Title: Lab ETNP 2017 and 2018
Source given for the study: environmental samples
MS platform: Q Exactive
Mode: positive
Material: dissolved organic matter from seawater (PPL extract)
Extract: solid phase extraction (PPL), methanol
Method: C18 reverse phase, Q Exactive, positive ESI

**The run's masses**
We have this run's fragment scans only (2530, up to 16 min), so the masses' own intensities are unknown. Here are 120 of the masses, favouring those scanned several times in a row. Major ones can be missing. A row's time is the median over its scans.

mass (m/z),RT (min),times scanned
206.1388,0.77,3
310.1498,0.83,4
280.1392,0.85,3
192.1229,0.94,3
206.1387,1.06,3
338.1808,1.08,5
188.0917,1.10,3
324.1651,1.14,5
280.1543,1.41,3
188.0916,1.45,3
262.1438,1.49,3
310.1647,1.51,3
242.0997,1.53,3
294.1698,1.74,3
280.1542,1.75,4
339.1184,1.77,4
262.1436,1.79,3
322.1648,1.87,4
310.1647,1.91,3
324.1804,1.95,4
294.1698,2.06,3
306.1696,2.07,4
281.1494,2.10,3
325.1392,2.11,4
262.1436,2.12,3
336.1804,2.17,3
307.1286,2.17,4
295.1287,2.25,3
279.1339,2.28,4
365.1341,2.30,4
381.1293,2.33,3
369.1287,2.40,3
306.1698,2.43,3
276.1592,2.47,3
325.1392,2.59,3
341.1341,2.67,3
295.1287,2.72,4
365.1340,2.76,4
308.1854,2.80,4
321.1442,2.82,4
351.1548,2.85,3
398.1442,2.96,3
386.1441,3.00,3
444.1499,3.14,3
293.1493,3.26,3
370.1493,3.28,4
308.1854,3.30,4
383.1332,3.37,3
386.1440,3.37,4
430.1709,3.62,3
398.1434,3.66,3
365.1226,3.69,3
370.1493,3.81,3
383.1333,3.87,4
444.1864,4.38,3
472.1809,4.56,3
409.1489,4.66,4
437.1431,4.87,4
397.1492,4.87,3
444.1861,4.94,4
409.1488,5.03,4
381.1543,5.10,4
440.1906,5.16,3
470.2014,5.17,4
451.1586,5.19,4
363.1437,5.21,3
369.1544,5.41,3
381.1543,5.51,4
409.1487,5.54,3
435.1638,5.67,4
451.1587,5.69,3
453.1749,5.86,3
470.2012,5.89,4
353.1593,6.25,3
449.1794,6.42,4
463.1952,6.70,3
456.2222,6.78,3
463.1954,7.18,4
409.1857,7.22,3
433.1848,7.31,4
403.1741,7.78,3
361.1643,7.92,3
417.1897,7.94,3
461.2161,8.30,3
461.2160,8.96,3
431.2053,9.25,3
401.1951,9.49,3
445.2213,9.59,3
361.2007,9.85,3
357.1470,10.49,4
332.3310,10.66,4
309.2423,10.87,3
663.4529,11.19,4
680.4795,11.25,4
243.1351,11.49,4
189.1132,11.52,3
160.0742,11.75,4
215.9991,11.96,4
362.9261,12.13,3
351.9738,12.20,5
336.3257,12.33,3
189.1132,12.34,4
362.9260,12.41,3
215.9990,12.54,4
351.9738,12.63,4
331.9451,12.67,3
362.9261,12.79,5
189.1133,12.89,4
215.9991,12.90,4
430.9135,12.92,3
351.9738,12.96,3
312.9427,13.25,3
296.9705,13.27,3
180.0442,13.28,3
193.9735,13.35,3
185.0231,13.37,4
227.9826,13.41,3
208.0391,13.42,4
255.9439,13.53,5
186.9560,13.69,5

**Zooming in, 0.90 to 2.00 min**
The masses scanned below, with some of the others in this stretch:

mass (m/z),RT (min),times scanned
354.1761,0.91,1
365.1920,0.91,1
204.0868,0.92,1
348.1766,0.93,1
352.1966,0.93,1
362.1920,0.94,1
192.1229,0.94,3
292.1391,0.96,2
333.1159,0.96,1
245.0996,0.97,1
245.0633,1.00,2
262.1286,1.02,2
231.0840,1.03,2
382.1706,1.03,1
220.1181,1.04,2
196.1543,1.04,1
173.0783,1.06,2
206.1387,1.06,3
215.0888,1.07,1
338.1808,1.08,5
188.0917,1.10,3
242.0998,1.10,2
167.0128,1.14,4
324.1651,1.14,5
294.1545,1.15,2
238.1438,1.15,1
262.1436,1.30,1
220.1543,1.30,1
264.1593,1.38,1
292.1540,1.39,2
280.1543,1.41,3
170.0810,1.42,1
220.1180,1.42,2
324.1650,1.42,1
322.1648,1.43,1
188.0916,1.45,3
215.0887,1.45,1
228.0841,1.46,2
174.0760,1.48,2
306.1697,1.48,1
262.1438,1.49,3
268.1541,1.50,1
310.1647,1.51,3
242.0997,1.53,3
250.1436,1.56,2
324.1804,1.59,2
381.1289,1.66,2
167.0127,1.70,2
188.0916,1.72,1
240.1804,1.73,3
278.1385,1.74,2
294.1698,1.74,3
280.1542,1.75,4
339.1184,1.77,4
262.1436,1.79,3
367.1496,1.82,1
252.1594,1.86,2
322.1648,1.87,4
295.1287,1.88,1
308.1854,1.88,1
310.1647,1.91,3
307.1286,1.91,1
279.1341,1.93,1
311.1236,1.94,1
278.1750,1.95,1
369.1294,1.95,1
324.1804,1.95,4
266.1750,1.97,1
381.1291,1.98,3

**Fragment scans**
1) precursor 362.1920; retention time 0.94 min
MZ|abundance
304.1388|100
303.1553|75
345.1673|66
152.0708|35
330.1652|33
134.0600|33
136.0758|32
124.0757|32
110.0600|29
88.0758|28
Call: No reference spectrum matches. No confident formula. Neutral losses: CH4O to 330.1652. Fragments with one fitting formula: 152.0708 C8H10NO2+, 136.0758 C8H10NO+, 124.0757 C7H10NO+, 110.0600 C6H8NO+, 88.0758 C4H10NO+. Possible markers: 136.0758 (tyrosine immonium).

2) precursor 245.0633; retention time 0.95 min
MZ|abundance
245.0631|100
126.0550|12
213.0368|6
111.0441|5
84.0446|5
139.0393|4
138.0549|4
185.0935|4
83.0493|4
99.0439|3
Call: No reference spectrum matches. No confident formula. Neutral losses: CH4O to 213.0368. Fragments with one fitting formula: 138.0549 C7H8NO2+, 126.0550 C6H8NO2+, 99.0439 C5H7O2+, 84.0446 C4H6NO+, 83.0493 C5H7O+. Possible markers: 84.0446 (glutamate or glutamine fragment).

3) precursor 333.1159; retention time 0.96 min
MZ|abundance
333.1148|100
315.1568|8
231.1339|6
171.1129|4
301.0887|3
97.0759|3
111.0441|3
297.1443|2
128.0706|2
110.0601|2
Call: Ion formula probably C12H22NaO9+. This scan alone may not settle the call.

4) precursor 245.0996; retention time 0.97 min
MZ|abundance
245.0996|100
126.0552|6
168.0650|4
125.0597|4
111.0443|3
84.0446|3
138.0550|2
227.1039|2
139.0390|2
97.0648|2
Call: Ion formula probably C9H18NaO6+. This scan alone may not settle the call.

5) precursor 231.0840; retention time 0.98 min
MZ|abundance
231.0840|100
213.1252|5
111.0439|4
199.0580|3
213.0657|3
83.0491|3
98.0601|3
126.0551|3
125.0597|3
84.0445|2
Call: Ion formula probably C8H16NaO6+. This scan alone may not settle the call.

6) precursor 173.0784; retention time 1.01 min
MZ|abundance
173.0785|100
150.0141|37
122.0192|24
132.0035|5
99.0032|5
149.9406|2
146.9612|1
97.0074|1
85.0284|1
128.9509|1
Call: Ion formula probably C6H14NaO4+. This scan alone may not settle the call.

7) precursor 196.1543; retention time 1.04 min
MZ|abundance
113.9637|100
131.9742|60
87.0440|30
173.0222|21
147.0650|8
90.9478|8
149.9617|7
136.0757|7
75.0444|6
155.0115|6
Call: Reads as inorganic or metal-containing ion. This scan alone may not settle the call. Estimated probability 0.78.

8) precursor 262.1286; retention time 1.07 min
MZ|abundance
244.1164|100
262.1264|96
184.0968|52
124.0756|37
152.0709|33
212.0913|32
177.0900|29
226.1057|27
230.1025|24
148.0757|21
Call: Composition C11H20NO6+; not identified further. Estimated probability 1.00.
Annotated peaks:
  124.0756 C7H10NO+
  148.0757 C9H10NO+
  152.0709 C8H10NO2+
  184.0968 C9H14NO3+ (C2H6O3 lost)
  212.0913 C10H14NO4+
  230.1025 C10H16NO5+ (CH4O lost)
  262.1264 C11H20NO6+ precursor

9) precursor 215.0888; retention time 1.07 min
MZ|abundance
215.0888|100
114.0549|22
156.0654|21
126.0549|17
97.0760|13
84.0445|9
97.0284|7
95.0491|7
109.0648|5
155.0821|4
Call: Ion formula probably C8H16NaO5+. This scan alone may not settle the call.

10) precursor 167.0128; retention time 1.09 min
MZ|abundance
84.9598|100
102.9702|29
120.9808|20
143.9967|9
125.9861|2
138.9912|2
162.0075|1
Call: Reads as inorganic or metal-containing ion. Estimated probability 0.80.

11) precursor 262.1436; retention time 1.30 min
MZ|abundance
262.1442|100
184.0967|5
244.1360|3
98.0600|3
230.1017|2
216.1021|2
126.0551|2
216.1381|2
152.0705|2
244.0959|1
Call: Composition C15H20NO3+; not identified further. Estimated probability 0.99.
Possible structures for C15H19NO3 [M+H]+ (probability):
  O=C1C=C2C(CCN3C(=O)CC4CCCCC243)CO1, p=0.12
  something else, p=0.88
Annotated peaks:
  98.0600 C5H8NO+
  126.0551 C6H8NO2+
  152.0705 C8H10NO2+
  184.0967 C9H14NO3+ (C6H6 lost)
  216.1021 C13H14NO2+ (C2H6O lost)
  216.1381 C14H18NO+ (CH2O2 lost)
  262.1442 C15H20NO3+ precursor

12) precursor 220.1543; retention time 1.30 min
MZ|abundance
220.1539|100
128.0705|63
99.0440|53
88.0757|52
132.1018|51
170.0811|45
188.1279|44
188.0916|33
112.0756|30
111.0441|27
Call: C10H22NO4+; most likely C10H21NO4 as [M+H]+. No structure assigned. Estimated probability 0.75.
Annotated peaks:
  88.0757 C4H10NO+
  99.0440 C5H7O2+
  111.0441 C6H7O2+
  112.0756 C6H10NO+
  132.1018 C6H14NO2+ (C4H8O2 lost)
  188.1279 C9H18NO3+ (CH4O lost)
  220.1539 C10H22NO4+ precursor

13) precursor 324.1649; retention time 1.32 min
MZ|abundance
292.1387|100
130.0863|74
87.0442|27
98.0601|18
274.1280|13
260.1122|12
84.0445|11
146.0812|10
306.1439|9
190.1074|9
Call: C13H26NO8+; most likely C13H25NO8 as [M+H]+. No structure assigned. Estimated probability 0.97.
Annotated peaks:
  84.0445 C4H6NO+
  87.0442 C4H7O2+
  98.0601 C5H8NO+
  130.0863 C6H12NO2+
  146.0812 C6H12NO3+
  190.1074 C8H16NO4+
  260.1122 C11H18NO6+
  274.1280 C12H20NO6+
  292.1387 C12H22NO7+ (CH4O lost)

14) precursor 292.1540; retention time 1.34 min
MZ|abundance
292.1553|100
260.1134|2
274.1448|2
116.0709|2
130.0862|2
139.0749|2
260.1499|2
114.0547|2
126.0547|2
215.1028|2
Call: C16H22NO4+; most likely C16H21NO4 as [M+H]+. No structure assigned. Estimated probability 0.76.
Annotated peaks:
  114.0547 C5H8NO2+
  116.0709 C5H10NO2+
  126.0547 C6H8NO2+
  130.0862 C6H12NO2+
  139.0749 C8H11O2+
  292.1553 C16H22NO4+ precursor

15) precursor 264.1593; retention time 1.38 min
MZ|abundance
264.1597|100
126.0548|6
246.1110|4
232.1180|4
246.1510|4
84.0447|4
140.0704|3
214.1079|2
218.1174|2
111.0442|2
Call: Ion formula probably C15H22NO3+. Estimated probability 0.75.
Annotated peaks:
  84.0447 C4H6NO+
  111.0442 C6H7O2+
  126.0548 C6H8NO2+
  140.0704 C7H10NO2+
  218.1174 C13H16NO2+ (C2H6O lost)
  264.1597 C15H22NO3+ precursor

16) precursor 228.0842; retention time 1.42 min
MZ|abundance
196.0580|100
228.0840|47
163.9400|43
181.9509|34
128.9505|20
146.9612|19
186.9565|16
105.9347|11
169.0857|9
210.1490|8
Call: Ion formula probably C8H15NNaO5+.

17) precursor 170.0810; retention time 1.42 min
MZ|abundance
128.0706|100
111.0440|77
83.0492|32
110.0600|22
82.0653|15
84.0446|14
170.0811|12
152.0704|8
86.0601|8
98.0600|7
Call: Composition C8H12NO3+; not identified further. May be an in-source fragment. Estimated probability 1.00.
Annotated peaks:
  82.0653 C5H8N+ (C3H4O3 lost)
  83.0492 C5H7O+ (C3H5NO2 lost)
  84.0446 C4H6NO+ (C4H6O2 lost)
  86.0601 C4H8NO+ (C4H4O2 lost)
  98.0600 C5H8NO+ (C3H4O2 lost)
  110.0600 C6H8NO+ (C2H4O2 lost)
  111.0440 C6H7O2+ (C2H5NO lost)
  128.0706 C6H10NO2+ (C2H2O lost)
  152.0704 C8H10NO2+ (H2O lost)
  170.0811 C8H12NO3+ precursor

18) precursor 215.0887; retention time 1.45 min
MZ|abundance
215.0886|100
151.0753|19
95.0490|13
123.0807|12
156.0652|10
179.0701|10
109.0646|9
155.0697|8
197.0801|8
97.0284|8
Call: Ion formula probably C8H16NaO5+. This scan alone may not settle the call. Estimated probability 0.74.
Annotated peaks:
  95.0490 C6H7O+
  97.0284 C5H5O2+
  109.0646 C7H9O+
  123.0807 C8H11O+
  155.0697 C8H11O3+
  215.0886 C8H16NaO5+ precursor

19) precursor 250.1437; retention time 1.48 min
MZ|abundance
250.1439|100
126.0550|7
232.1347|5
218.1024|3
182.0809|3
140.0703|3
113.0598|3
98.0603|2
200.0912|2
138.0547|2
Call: Composition C14H20NO3+; not identified further. Estimated probability 0.99.
Annotated peaks:
  98.0603 C5H8NO+
  113.0598 C6H9O2+
  126.0550 C6H8NO2+
  138.0547 C7H8NO2+
  140.0703 C7H10NO2+
  182.0809 C9H12NO3+ (C5H8 lost)
  250.1439 C14H20NO3+ precursor

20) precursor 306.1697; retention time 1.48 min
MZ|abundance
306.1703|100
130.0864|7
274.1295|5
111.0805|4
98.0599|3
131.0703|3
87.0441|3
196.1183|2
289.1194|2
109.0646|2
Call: C17H24NO4+; most likely C17H23NO4 as [M+H]+. No structure assigned. Estimated probability 0.79.
Annotated peaks:
  87.0441 C4H7O2+
  98.0599 C5H8NO+
  109.0646 C7H9O+
  111.0805 C7H11O+
  130.0864 C6H12NO2+
  131.0703 C6H11O3+
  306.1703 C17H24NO4+ precursor

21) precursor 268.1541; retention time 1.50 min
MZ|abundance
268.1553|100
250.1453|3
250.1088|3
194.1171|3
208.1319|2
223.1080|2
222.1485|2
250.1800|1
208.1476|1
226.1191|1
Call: Ion formula probably C14H22NO4+.

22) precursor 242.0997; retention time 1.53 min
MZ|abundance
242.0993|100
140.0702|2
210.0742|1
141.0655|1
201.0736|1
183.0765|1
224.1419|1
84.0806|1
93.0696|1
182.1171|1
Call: Ion formula probably C9H17NNaO5+. This scan alone may not settle the call. Estimated probability 0.75.
Annotated peaks:
  84.0806 C5H10N+
  93.0696 C7H9+
  140.0702 C7H10NO2+
  201.0736 C7H14NaO5+ (C2H3N lost)
  210.0742 C8H13NNaO4+ (CH4O lost)
  242.0993 C9H17NNaO5+ precursor

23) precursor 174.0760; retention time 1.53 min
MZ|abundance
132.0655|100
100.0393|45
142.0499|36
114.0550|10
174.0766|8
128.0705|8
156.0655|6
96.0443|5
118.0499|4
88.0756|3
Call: C7H12NO4+; most likely C7H11NO4 as [M+H]+. No structure assigned. Estimated probability 0.89.
Annotated peaks:
  96.0443 C5H6NO+ (C2H6O3 lost)
  100.0393 C4H6NO2+ (C3H6O2 lost)
  114.0550 C5H8NO2+ (C2H4O2 lost)
  128.0705 C6H10NO2+ (CH2O2 lost)
  132.0655 C5H10NO3+ (C2H2O lost)
  142.0499 C6H8NO3+ (CH4O lost)
  156.0655 C7H10NO3+ (H2O lost)
  174.0766 C7H12NO4+ precursor

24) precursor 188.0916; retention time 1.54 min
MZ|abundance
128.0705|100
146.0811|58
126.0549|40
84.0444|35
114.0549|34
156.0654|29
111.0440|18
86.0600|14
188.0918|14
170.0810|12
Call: Composition C8H14NO4+; not identified further. Estimated probability 1.00. Likely class: Organooxygen compounds.
Annotated peaks:
  84.0444 C4H6NO+
  86.0600 C4H8NO+
  111.0440 C6H7O2+ (C2H7NO2 lost)
  114.0549 C5H8NO2+ (C3H6O2 lost)
  126.0549 C6H8NO2+ (C2H6O2 lost)
  128.0705 C6H10NO2+ (C2H4O2 lost)
  146.0811 C6H12NO3+ (C2H2O lost)
  156.0654 C7H10NO3+ (CH4O lost)
  170.0810 C8H12NO3+ (H2O lost)
  188.0918 C8H14NO4+ precursor

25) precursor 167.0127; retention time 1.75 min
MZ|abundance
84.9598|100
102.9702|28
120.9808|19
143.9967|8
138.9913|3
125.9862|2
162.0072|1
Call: Reads as inorganic or metal-containing ion. Estimated probability 0.80.

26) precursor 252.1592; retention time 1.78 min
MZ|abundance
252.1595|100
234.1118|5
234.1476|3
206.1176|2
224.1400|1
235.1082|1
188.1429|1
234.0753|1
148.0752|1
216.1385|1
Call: Composition C14H22NO3+; not identified further. Estimated probability 0.97.
Annotated peaks:
  148.0752 C9H10NO+
  188.1429 C13H18N+ (CH2O2 + H2O lost)
  206.1176 C12H16NO2+ (C2H6O lost)
  216.1385 C14H18NO+ (2 H2O lost)
  224.1400 C13H20O3+•
  252.1595 C14H22NO3+ precursor

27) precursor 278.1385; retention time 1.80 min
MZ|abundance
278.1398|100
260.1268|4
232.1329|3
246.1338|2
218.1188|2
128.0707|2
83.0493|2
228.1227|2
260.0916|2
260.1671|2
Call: Composition C15H20NO4+; not identified further. Estimated probability 0.98.
Annotated peaks:
  83.0493 C5H7O+
  128.0707 C6H10NO2+
  228.1227 C11H18NO4+ (C4H2 lost)
  232.1329 C14H18NO2+ (CH2O2 lost)
  278.1398 C15H20NO4+ precursor

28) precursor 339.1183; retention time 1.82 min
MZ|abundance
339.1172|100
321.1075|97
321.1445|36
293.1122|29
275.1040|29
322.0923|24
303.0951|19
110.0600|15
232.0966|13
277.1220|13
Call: C15H19N2O7+; most likely C15H18N2O7 as [M+H]+. No structure assigned. Estimated probability 0.84.
Annotated peaks:
  110.0600 C6H8NO+
  232.0966 C13H14NO3+
  293.1122 C14H17N2O5+ (CH2O2 lost)
  321.1075 C15H17N2O6+ (H2O lost)
  322.0923 C15H16NO7+ (NH3 lost)
  339.1172 C15H19N2O7+ precursor

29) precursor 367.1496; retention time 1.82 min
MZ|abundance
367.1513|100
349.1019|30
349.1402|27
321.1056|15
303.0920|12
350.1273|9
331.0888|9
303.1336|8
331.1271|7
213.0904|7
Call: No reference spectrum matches. No confident formula. Neutral losses: H2O to 349.1402, CH2O2 + H2O to 303.1336.

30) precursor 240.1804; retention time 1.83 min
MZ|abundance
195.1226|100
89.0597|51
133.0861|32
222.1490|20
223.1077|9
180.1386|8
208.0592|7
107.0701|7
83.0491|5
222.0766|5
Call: C10H26NO5+; most likely C10H22O5 as [M+NH4]+. No structure assigned. Estimated probability 0.89.
Possible structures for C10H22O5 [M+NH4]+ (probability):
  3,6,9,12-Tetraoxatetradecan-1-ol, CCOCCOCCOCCOCCO, p=0.43
  something else, p=0.57
Annotated peaks:
  83.0491 C5H7O+
  89.0597 C4H9O2+
  107.0701 C4H11O3+
  195.1226 C8H19O5+ (C2H7N lost)

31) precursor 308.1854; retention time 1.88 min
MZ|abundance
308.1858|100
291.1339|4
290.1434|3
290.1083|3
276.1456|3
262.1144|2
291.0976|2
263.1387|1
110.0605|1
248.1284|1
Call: Ion formula probably C17H26NO4+. Estimated probability 0.78.
Annotated peaks:
  110.0605 C6H8NO+
  248.1284 C14H18NO3+ (C3H8O lost)
  308.1858 C17H26NO4+ precursor

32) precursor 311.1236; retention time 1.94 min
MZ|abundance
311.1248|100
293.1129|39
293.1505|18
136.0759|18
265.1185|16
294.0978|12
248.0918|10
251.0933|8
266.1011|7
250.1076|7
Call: Tentatively NC(=O)CCC(NC(Cc1ccc(O)cc1)C(=O)O)C(=O)O or a related isomer (C14H18N2O6, [M+H]+). Estimated probability 0.53.
Possible structures for C14H18N2O6 [M+H]+ (probability):
  NC(=O)CCC(NC(Cc1ccc(O)cc1)C(=O)O)C(=O)O, p=0.17
  something else, p=0.83
Annotated peaks:
  136.0759 C8H10NO+
  248.0918 C13H14NO4+ (CH5NO2 lost)
  250.1076 C13H16NO4+ (CH3NO2 lost)
  265.1185 C13H17N2O4+ (CH2O2 lost)
  293.1129 C14H17N2O5+ (H2O lost)
  294.0978 C14H16NO6+ (NH3 lost)
  311.1248 C14H19N2O6+ precursor

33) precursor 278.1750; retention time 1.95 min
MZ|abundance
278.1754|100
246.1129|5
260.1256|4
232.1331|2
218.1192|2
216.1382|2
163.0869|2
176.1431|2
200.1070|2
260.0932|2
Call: Ion formula probably C16H24NO3+. Estimated probability 0.89.
Annotated peaks:
  176.1431 C12H18N+
  200.1070 C13H14NO+
  216.1382 C14H18NO+ (C2H6O2 lost)
  232.1331 C14H18NO2+ (C2H6O lost)
  278.1754 C16H24NO3+ precursor

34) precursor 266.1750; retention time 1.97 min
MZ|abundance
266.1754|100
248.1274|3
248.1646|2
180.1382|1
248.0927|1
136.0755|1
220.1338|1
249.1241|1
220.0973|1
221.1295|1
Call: Composition C15H24NO3+; not identified further. Estimated probability 0.98.
Annotated peaks:
  136.0755 C8H10NO+
  180.1382 C11H18NO+ (C4H6O2 lost)
  220.1338 C13H18NO2+ (C2H6O lost)
  248.1646 C15H22NO2+ (H2O lost)
  266.1754 C15H24NO3+ precursor

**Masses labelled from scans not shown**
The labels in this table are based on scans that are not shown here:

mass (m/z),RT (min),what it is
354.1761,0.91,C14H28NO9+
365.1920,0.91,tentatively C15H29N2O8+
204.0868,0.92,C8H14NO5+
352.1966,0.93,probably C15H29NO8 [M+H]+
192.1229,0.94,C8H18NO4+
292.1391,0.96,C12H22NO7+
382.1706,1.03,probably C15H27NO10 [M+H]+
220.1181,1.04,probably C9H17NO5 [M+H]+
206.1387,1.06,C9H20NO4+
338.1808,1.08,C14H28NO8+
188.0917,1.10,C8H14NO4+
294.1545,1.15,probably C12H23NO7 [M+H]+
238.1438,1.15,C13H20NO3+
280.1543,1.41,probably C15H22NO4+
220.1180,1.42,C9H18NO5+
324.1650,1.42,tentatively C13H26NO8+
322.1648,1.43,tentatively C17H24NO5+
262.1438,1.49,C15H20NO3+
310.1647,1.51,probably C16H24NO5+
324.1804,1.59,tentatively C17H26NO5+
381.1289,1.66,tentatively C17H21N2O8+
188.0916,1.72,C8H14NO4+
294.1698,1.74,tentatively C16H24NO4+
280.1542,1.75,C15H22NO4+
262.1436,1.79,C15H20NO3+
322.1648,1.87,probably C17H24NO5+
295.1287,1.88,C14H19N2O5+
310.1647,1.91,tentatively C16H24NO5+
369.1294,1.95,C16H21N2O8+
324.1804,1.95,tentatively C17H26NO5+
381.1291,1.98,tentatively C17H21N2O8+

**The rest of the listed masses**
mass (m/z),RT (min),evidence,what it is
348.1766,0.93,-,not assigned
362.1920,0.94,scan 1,not assigned
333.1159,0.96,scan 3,tentatively C12H22NaO9+
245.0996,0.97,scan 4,tentatively C9H18NaO6+
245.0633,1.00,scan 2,not assigned
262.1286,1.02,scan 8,C11H20NO6+
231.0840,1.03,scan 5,tentatively C8H16NaO6+
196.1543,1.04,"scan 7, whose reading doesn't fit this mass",not assigned
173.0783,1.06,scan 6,tentatively C6H14NaO4+
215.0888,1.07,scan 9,tentatively C8H16NaO5+
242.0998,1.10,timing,probably [M+Na]+ of the molecule that gives 220.1181 (C9H17NO5)
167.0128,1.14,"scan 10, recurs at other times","probably an inorganic or metal-containing ion (perhaps background, or a peak's tail)"
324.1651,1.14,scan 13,probably C13H25NO8 [M+H]+
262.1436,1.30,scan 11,C15H20NO3+
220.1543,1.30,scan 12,probably C10H21NO4 [M+H]+
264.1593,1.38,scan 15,tentatively C15H22NO3+
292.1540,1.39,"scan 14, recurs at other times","probably C16H21NO4 [M+H]+ (perhaps background, or a peak's tail)"
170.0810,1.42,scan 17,C8H12NO3+
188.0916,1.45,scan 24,C8H14NO4+
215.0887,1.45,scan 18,tentatively C8H16NaO5+
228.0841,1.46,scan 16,tentatively C8H15NNaO5+
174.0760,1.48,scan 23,probably C7H11NO4 [M+H]+
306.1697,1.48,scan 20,probably C17H23NO4 [M+H]+
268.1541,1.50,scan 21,tentatively C14H22NO4+
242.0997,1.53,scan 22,tentatively C9H17NNaO5+
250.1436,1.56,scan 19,C14H20NO3+
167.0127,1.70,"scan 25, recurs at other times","probably an inorganic or metal-containing ion (perhaps background, or a peak's tail)"
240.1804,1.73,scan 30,probably C10H22O5 [M+NH4]+
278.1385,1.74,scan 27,C15H20NO4+
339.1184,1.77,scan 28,probably C15H18N2O7 [M+H]+
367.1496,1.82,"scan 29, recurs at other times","not assigned (perhaps background, or a peak's tail)"
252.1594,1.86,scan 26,C14H22NO3+
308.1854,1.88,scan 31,tentatively C17H26NO4+
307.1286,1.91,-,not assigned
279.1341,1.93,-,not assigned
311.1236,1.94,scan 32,"tentatively NC(=O)CCC(NC(Cc1ccc(O)cc1)C(=O)O)C(=O)O or an isomer, C14H18N2O6 [M+H]+"
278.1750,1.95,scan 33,tentatively C16H24NO3+
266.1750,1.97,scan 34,C15H24NO3+

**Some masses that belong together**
- At 1.04 min, 2 masses probably come from one molecule, C9H17NO5: 220.1181 [M+H]+ and 242.0998 [M+Na]+.